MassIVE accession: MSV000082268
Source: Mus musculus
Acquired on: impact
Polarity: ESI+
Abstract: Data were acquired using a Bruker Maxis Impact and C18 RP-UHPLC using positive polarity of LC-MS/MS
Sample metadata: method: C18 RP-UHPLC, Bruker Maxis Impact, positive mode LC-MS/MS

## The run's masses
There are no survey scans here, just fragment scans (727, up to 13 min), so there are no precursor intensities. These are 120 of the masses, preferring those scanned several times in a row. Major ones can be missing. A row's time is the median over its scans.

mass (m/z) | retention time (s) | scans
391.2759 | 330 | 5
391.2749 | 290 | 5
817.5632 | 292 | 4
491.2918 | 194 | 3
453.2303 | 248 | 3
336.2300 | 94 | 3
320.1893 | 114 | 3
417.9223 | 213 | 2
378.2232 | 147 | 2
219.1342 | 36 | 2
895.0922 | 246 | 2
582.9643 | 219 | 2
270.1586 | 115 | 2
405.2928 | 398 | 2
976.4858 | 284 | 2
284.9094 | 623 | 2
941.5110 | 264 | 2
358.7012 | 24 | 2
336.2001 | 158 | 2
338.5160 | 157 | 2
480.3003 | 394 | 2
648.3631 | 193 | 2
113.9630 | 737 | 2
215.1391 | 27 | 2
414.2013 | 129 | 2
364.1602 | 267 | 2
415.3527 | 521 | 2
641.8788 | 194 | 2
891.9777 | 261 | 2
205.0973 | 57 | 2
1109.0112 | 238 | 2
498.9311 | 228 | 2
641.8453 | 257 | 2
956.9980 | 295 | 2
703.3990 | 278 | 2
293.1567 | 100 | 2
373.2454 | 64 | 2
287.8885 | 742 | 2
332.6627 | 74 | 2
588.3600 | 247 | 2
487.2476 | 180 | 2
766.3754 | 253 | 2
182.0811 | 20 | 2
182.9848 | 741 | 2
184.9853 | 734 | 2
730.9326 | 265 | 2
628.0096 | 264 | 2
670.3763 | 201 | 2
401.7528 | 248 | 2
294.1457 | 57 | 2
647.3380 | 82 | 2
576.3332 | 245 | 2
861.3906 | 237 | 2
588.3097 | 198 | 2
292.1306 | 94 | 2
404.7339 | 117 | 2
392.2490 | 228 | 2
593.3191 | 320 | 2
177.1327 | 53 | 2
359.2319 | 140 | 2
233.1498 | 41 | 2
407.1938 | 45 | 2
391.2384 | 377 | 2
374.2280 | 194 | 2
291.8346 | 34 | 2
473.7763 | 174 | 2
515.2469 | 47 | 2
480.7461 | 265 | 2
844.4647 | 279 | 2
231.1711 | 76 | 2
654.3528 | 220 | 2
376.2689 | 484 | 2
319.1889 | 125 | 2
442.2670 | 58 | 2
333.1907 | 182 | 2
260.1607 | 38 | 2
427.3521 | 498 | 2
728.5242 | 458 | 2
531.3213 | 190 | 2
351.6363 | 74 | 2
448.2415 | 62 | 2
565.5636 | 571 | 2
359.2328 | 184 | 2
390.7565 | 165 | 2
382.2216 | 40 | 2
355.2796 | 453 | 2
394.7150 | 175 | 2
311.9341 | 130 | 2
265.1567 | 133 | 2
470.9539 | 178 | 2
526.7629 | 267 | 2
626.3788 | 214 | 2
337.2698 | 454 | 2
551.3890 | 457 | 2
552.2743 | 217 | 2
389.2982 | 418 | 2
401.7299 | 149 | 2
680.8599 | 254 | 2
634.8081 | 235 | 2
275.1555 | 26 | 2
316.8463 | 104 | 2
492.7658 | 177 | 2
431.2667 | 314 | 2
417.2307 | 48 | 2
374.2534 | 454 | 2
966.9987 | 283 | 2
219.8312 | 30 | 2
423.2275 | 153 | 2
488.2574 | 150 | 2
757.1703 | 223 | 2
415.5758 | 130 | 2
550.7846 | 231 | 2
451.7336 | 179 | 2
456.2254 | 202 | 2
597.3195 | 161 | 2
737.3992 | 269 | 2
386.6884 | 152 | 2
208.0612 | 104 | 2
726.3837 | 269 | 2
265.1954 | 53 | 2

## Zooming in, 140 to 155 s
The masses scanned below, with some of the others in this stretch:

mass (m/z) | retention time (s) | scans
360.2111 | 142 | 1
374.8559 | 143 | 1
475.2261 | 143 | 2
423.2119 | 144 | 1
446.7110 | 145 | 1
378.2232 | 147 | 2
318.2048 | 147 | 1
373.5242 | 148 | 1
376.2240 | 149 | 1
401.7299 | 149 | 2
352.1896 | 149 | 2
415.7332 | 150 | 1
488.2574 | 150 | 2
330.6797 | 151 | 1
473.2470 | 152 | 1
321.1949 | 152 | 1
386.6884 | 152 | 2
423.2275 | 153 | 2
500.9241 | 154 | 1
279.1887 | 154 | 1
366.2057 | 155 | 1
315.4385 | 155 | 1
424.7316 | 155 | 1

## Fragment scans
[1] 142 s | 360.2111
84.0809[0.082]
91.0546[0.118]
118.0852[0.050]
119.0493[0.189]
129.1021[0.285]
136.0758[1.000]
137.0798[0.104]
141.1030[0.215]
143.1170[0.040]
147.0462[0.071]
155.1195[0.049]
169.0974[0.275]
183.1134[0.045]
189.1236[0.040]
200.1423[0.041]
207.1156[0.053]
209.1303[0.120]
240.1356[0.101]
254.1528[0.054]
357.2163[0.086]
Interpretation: Best ion formula, uncertain: C16H30N3O6+. This scan alone may not settle the call.
Assigned peaks: 84.0809 C5H10N+; 91.0546 C7H7+; 118.0852 C5H12NO2+; 119.0493 C8H7O+; 136.0758 C8H10NO+; 141.1030 C7H13N2O+; 143.1170 C7H15N2O+; 169.0974 C8H13N2O2+ (C8H17NO4 lost); 183.1134 C9H15N2O2+ (C7H15NO4 lost); 189.1236 C8H17N2O3+ (C8H13NO3 lost); 200.1423 C14H18N+
Ranked candidates for C16H29N3O6 [M+H]+: Glu-Val-Leu, CC(C)CC(NC(=O)C(NC(=O)C(N)CCC(=O)O)C(C)C)C(=O)O: 0.06; Glu-Leu-Val, CC(C)CC(NC(=O)C(N)CCC(=O)O)C(=O)NC(C(=O)O)C(C)C: 0.05; something else: 0.89

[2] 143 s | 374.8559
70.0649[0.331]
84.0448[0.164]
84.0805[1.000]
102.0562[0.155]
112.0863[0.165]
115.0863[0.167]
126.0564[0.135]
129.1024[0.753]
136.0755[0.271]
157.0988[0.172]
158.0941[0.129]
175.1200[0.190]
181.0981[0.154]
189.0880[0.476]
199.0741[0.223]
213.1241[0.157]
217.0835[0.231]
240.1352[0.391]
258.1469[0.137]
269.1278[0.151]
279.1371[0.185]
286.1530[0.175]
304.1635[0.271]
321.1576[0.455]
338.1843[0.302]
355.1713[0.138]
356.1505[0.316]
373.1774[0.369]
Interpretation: Low-mass fragments fit 115.0863 C5H11N2O+, 84.0805 C5H10N+, 84.0448 C4H6NO+, 70.0649 C4H8N+.

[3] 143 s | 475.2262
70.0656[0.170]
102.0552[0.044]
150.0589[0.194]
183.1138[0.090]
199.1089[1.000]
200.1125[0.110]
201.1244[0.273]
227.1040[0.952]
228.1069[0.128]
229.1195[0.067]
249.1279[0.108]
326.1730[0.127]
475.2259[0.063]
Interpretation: Likely formula C20H34N4O7S ([M+H]+, ion C20H35N4O7S+). Class: Polypeptides. This scan alone may not settle the call.
Assigned peaks: 70.0656 C4H8N+; 102.0552 C4H8NO2+; 150.0589 C5H12NO2S+; 183.1138 C9H15N2O2+; 199.1089 C9H15N2O3+; 201.1244 C9H17N2O3+; 227.1040 C7H19N2O4S+; 229.1195 C10H17N2O4+; 326.1730 C12H28N3O5S+ (C8H7NO2 lost); 475.2259 precursor
Ranked candidates for C20H34N4O7S [M+H]+: CSCCC(NC(=O)C(NC(=O)C(CCC(=O)O)NC(=O)C1CCCN1)C(C)C)C(=O)O (in silico): 0.18; something else: 0.82

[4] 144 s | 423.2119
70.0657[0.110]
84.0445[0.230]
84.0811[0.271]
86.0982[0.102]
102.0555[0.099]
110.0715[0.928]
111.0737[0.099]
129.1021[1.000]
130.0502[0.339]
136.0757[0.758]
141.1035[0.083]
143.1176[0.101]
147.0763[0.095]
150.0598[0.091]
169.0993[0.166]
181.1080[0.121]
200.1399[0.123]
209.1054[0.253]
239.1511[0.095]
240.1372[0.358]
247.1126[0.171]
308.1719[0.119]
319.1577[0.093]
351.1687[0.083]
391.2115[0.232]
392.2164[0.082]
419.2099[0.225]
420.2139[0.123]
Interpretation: Low-mass fragments fit 130.0502 C5H8NO3+, 102.0555 C4H8NO2+, 84.0811 C5H10N+, 84.0445 C4H6NO+, 70.0657 C4H8N+. Candidate ion formulas, none certain: C21H31N2O7+ 0.09.

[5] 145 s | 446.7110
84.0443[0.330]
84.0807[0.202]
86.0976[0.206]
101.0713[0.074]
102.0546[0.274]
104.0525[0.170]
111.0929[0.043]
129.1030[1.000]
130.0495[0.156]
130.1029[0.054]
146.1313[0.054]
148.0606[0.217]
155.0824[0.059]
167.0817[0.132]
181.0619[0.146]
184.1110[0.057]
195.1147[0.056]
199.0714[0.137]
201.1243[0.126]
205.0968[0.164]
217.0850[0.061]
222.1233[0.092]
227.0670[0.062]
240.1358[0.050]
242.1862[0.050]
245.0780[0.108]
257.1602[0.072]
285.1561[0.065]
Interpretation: Low-mass fragments fit 130.0495 C5H8NO3+, 102.0546 C4H8NO2+, 101.0713 C4H9N2O+, 84.0807 C5H10N+, 84.0443 C4H6NO+.

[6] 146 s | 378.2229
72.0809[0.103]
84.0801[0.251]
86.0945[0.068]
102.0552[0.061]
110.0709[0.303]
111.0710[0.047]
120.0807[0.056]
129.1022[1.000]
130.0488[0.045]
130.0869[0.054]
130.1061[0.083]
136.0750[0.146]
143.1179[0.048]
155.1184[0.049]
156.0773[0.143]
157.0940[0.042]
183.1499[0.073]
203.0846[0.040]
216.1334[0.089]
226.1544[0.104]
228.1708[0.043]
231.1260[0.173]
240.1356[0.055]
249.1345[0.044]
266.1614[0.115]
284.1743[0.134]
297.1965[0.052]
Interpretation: Best ion formula, uncertain: C16H32N3O7+. Another ion of the same compound would help confirm this.
Assigned peaks: 72.0809 C4H10N+; 84.0801 C5H10N+; 102.0552 C4H8NO2+; 110.0709 C5H8N3+; 120.0807 C8H10N+; 130.0488 C5H8NO3+; 130.0869 C6H12NO2+; 136.0750 C8H10NO+; 143.1179 C7H15N2O+; 155.1184 C8H15N2O+; 156.0773 C6H10N3O2+; 183.1499 C10H19N2O+ (C6H13NO6 lost); 216.1334 C9H18N3O3+ (C7H14O4 lost); 226.1544 C11H20N3O2+ (C5H12O5 lost); 228.1708 C11H22N3O2+ (C5H10O5 lost); 231.1260 C14H17NO2+•; 249.1345 C11H21O6+ (C5H11N3O lost); 266.1614 C14H22N2O3+•; 284.1743 C14H24N2O4+•

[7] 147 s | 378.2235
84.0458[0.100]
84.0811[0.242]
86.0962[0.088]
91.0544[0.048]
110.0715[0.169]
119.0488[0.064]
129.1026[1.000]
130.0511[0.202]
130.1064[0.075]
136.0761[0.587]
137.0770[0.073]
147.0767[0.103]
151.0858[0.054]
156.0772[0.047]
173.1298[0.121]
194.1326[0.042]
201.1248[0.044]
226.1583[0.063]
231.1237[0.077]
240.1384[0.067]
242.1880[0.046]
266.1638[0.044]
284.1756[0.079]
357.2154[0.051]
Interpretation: Low-mass fragments fit 136.0761 C8H10NO+, 86.0962 C5H12N+, 84.0811 C5H10N+.

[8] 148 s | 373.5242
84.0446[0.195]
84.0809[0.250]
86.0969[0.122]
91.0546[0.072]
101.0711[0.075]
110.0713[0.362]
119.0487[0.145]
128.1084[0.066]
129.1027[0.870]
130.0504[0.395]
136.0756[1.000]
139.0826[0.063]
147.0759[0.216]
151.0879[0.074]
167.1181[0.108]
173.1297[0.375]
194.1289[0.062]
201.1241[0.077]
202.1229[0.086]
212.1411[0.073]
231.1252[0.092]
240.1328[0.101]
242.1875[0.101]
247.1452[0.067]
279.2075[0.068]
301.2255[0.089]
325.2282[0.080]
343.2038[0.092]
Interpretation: Low-mass fragments fit 101.0711 C4H9N2O+, 91.0546 C7H7+, 86.0969 C5H12N+, 84.0809 C5H10N+, 84.0446 C4H6NO+.

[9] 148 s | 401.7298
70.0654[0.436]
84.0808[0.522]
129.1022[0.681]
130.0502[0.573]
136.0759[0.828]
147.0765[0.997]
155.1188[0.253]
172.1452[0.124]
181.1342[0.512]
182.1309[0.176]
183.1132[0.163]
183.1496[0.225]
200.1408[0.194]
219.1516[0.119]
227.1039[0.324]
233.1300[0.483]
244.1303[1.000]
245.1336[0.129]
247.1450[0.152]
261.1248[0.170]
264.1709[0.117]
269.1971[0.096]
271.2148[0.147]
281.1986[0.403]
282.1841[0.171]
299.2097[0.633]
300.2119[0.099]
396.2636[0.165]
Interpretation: Low-mass fragments fit 155.1188 C8H15N2O+, 130.0502 C5H8NO3+, 84.0808 C5H10N+, 70.0654 C4H8N+.

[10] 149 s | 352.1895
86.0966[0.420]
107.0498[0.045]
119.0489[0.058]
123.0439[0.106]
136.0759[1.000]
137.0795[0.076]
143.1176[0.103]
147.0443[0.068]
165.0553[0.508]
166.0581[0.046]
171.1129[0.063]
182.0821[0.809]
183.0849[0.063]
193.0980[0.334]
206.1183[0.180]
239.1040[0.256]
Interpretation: Likely formula C17H25N3O5 ([M+H]+, ion C17H26N3O5+). Class: Polypeptides. This scan alone may not settle the call.
Assigned peaks: 86.0966 C5H12N+; 107.0498 C7H7O+; 119.0489 C8H7O+; 123.0439 C7H7O2+; 136.0759 C8H10NO+; 143.1176 C7H15N2O+; 147.0443 C9H7O2+; 165.0553 C9H9O3+ (C8H17N3O2 lost); 171.1129 C8H15N2O2+ (C9H11NO3 lost); 182.0821 C9H12NO3+ (C8H14N2O2 lost); 193.0980 C10H13N2O2+ (C7H13NO3 lost); 206.1183 C12H16NO2+ (C5H10N2O3 lost)
Ranked candidates for C17H25N3O5 [M+H]+: Leu-Gly-Tyr, CC(C)CC(N)C(=O)NCC(=O)NC(Cc1ccc(O)cc1)C(=O)O: 0.41; Ile-Gly-Tyr, CCC(C)C(N)C(=O)NCC(=O)NC(Cc1ccc(O)cc1)C(=O)O: 0.06; Gly-Leu-Tyr, CC(C)CC(NC(=O)CN)C(=O)NC(Cc1ccc(O)cc1)C(=O)O: 0.04; something else: 0.49

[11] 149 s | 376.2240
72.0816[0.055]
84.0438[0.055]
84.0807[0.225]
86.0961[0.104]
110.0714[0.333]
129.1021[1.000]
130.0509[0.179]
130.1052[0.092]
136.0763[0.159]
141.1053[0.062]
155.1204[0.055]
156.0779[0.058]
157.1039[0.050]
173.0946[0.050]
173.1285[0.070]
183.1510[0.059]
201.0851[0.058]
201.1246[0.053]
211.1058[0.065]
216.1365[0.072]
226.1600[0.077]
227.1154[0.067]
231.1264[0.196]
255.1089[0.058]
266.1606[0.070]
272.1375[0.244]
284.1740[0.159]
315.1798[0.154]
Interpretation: Low-mass fragments fit 136.0763 C8H10NO+, 86.0961 C5H12N+, 84.0807 C5H10N+, 84.0438 C4H6NO+, 72.0816 C4H10N+. Candidate ion formulas, none certain: C20H30N3O4+ 0.16.

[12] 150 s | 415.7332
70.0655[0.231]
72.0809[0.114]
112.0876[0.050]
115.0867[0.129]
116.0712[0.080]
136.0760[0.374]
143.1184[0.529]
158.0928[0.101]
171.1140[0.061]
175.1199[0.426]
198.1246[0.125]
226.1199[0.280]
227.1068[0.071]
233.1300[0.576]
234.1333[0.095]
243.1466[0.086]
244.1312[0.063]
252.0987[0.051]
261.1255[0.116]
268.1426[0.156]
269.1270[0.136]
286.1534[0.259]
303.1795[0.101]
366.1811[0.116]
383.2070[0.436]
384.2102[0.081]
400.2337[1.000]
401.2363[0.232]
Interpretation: Low-mass fragments fit 143.1184 C7H15N2O+, 136.0760 C8H10NO+, 116.0712 C5H10NO2+, 115.0867 C5H11N2O+, 72.0809 C4H10N+, 70.0655 C4H8N+.

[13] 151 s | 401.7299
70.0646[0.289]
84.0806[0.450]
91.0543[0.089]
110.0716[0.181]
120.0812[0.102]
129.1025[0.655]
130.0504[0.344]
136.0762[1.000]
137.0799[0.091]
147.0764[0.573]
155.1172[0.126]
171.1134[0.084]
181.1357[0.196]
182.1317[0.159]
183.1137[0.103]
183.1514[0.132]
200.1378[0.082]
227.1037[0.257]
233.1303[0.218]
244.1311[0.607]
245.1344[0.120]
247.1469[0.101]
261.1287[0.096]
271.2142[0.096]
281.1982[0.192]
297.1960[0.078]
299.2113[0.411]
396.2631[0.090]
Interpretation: Low-mass fragments fit 136.0762 C8H10NO+, 120.0812 C8H10N+, 91.0543 C7H7+, 84.0806 C5H10N+, 70.0646 C4H8N+.

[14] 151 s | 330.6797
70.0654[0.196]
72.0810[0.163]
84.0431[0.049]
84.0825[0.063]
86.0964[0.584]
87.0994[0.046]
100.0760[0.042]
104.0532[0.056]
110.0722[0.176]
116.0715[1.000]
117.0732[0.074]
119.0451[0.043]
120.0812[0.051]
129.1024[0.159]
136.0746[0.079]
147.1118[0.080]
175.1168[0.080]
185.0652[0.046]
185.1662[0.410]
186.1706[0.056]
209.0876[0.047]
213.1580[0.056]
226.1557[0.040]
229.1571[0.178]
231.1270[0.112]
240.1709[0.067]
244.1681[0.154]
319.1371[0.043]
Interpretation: Low-mass fragments fit 120.0812 C8H10N+, 116.0715 C5H10NO2+, 86.0964 C5H12N+, 72.0810 C4H10N+, 70.0654 C4H8N+.

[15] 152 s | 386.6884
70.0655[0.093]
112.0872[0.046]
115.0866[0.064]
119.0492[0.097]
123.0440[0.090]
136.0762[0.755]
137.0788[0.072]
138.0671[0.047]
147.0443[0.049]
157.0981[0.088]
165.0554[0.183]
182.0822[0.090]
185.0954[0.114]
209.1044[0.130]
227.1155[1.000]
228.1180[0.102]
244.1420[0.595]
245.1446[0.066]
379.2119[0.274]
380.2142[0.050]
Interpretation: Low-mass fragments fit 136.0762 C8H10NO+, 115.0866 C5H11N2O+, 70.0655 C4H8N+.

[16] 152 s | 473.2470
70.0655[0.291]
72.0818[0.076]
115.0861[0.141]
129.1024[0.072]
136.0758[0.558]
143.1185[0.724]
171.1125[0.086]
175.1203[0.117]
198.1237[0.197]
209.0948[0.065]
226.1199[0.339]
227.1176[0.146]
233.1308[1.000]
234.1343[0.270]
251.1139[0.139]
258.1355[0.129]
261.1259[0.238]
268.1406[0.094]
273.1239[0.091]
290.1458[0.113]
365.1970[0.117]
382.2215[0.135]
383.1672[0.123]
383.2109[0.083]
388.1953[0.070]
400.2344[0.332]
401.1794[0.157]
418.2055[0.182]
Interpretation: Low-mass fragments fit 143.1185 C7H15N2O+, 115.0861 C5H11N2O+, 72.0818 C4H10N+, 70.0655 C4H8N+. Candidate ion formulas, none certain: C26H37N2O4S+ 0.18.

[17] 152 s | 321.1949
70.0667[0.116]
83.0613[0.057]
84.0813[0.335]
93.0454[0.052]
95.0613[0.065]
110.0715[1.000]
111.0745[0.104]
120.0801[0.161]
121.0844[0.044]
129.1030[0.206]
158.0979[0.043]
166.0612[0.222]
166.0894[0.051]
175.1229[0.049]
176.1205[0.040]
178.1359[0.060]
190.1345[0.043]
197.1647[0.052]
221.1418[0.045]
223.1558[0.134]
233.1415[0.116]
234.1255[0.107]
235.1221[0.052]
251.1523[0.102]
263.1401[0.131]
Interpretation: Candidate ion formulas, none certain: C13H29N4O3S+ 0.81. If right, neutral C13H28N4O3S, [M+H]+. If C13H29N4O3S+: fragment formulas: 263.1401 C11H23N2O3S+, 251.1523 C9H23N4O2S+, 235.1221 C8H19N4O2S+, 234.1255 C9H20N3O2S+, 233.1415 C9H21N4OS+, 223.1558 C11H19N4O+, 221.1418 C8H21N4OS+, 197.1647 C11H21N2O+, 190.1345 C11H16N3+, 178.1359 C7H20N3S+, 176.1205 C7H18N3S+, 175.1229 C11H15N2+, 166.0894 C6H16NO2S+, 166.0612 C7H8N3O2+, 120.0801 C8H10N+, 110.0715 C5H8N3+, 95.0613 C5H7N2+, 93.0454 C5H5N2+, 84.0813 C5H10N+, 83.0613 C4H7N2+.

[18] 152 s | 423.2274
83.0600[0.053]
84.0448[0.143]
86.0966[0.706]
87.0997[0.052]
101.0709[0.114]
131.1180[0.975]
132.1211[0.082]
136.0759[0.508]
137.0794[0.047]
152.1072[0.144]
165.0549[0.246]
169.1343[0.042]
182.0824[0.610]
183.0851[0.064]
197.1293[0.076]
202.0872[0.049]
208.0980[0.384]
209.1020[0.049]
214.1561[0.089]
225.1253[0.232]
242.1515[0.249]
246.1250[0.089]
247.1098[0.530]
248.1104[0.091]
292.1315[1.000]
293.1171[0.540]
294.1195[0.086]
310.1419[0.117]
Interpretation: Candidate ion formulas, none certain: C25H31N2O4+ 0.78. If right, neutral C25H30N2O4, [M+H]+. If C25H31N2O4+: fragment formulas: 310.1419 C19H20NO3+, 293.1171 C19H17O3+, 292.1315 C19H18NO2+, 247.1098 C18H15O+, 225.1253 C16H17O+, 202.0872 C12H12NO2+, 197.1293 C10H17N2O2+, 169.1343 C9H17N2O+, 165.0549 C9H9O3+, 152.1072 C9H14NO+, 136.0759 C8H10NO+, 131.1180 C6H15N2O+, 101.0709 C4H9N2O+, 86.0966 C5H12N+, 84.0448 C4H6NO+, 83.0600 C4H7N2+.

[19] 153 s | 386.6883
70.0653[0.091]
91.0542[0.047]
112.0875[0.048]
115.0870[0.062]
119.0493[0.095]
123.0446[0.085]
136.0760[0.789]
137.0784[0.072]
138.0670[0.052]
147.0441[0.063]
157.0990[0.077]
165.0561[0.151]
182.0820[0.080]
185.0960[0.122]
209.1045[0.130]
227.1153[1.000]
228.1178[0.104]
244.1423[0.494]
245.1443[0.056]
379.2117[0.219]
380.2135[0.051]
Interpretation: Low-mass fragments fit 136.0760 C8H10NO+, 123.0446 C7H7O2+, 115.0870 C5H11N2O+, 70.0653 C4H8N+.

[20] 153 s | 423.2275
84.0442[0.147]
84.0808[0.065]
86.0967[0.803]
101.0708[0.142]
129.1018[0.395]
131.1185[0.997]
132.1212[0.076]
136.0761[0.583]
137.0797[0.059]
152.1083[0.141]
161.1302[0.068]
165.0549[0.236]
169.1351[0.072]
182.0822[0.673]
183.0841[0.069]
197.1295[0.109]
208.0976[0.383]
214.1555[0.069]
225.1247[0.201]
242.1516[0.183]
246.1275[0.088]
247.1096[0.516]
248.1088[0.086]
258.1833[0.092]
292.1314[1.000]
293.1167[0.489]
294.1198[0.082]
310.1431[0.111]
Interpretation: Best ion formula, uncertain: C20H31N4O6+. This scan alone may not settle the call.
Assigned peaks: 84.0442 C4H6NO+; 84.0808 C5H10N+; 86.0967 C5H12N+; 101.0708 C4H9N2O+; 131.1185 C6H15N2O+; 136.0761 C8H10NO+; 165.0549 C9H9O3+; 182.0822 C12H10N2+•; 197.1295 C10H17N2O2+; 208.0976 C11H14NO3+; 214.1555 C10H20N3O2+; 225.1247 C14H15N3+•; 246.1275 C18H16N+; 247.1096 C18H15O+; 292.1314 C19H18NO2+; 310.1431 C19H20NO3+

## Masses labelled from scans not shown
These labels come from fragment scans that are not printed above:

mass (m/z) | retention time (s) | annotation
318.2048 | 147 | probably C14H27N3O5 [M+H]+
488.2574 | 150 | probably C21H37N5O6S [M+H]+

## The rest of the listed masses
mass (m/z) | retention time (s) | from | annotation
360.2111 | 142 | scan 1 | tentatively C16H30N3O6+
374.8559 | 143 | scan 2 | unknown
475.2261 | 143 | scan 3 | probably C20H34N4O7S [M+H]+
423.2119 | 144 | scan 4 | unknown
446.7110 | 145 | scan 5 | unknown
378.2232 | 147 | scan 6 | tentatively C16H32N3O7+
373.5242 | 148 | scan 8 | unknown
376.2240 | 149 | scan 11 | unknown
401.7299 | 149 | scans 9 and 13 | unknown
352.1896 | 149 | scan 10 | probably C17H25N3O5 [M+H]+
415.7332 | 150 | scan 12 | unknown
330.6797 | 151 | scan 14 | unknown
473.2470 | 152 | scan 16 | unknown
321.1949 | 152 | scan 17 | unknown
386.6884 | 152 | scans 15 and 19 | unknown
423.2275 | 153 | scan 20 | tentatively C20H31N4O6+
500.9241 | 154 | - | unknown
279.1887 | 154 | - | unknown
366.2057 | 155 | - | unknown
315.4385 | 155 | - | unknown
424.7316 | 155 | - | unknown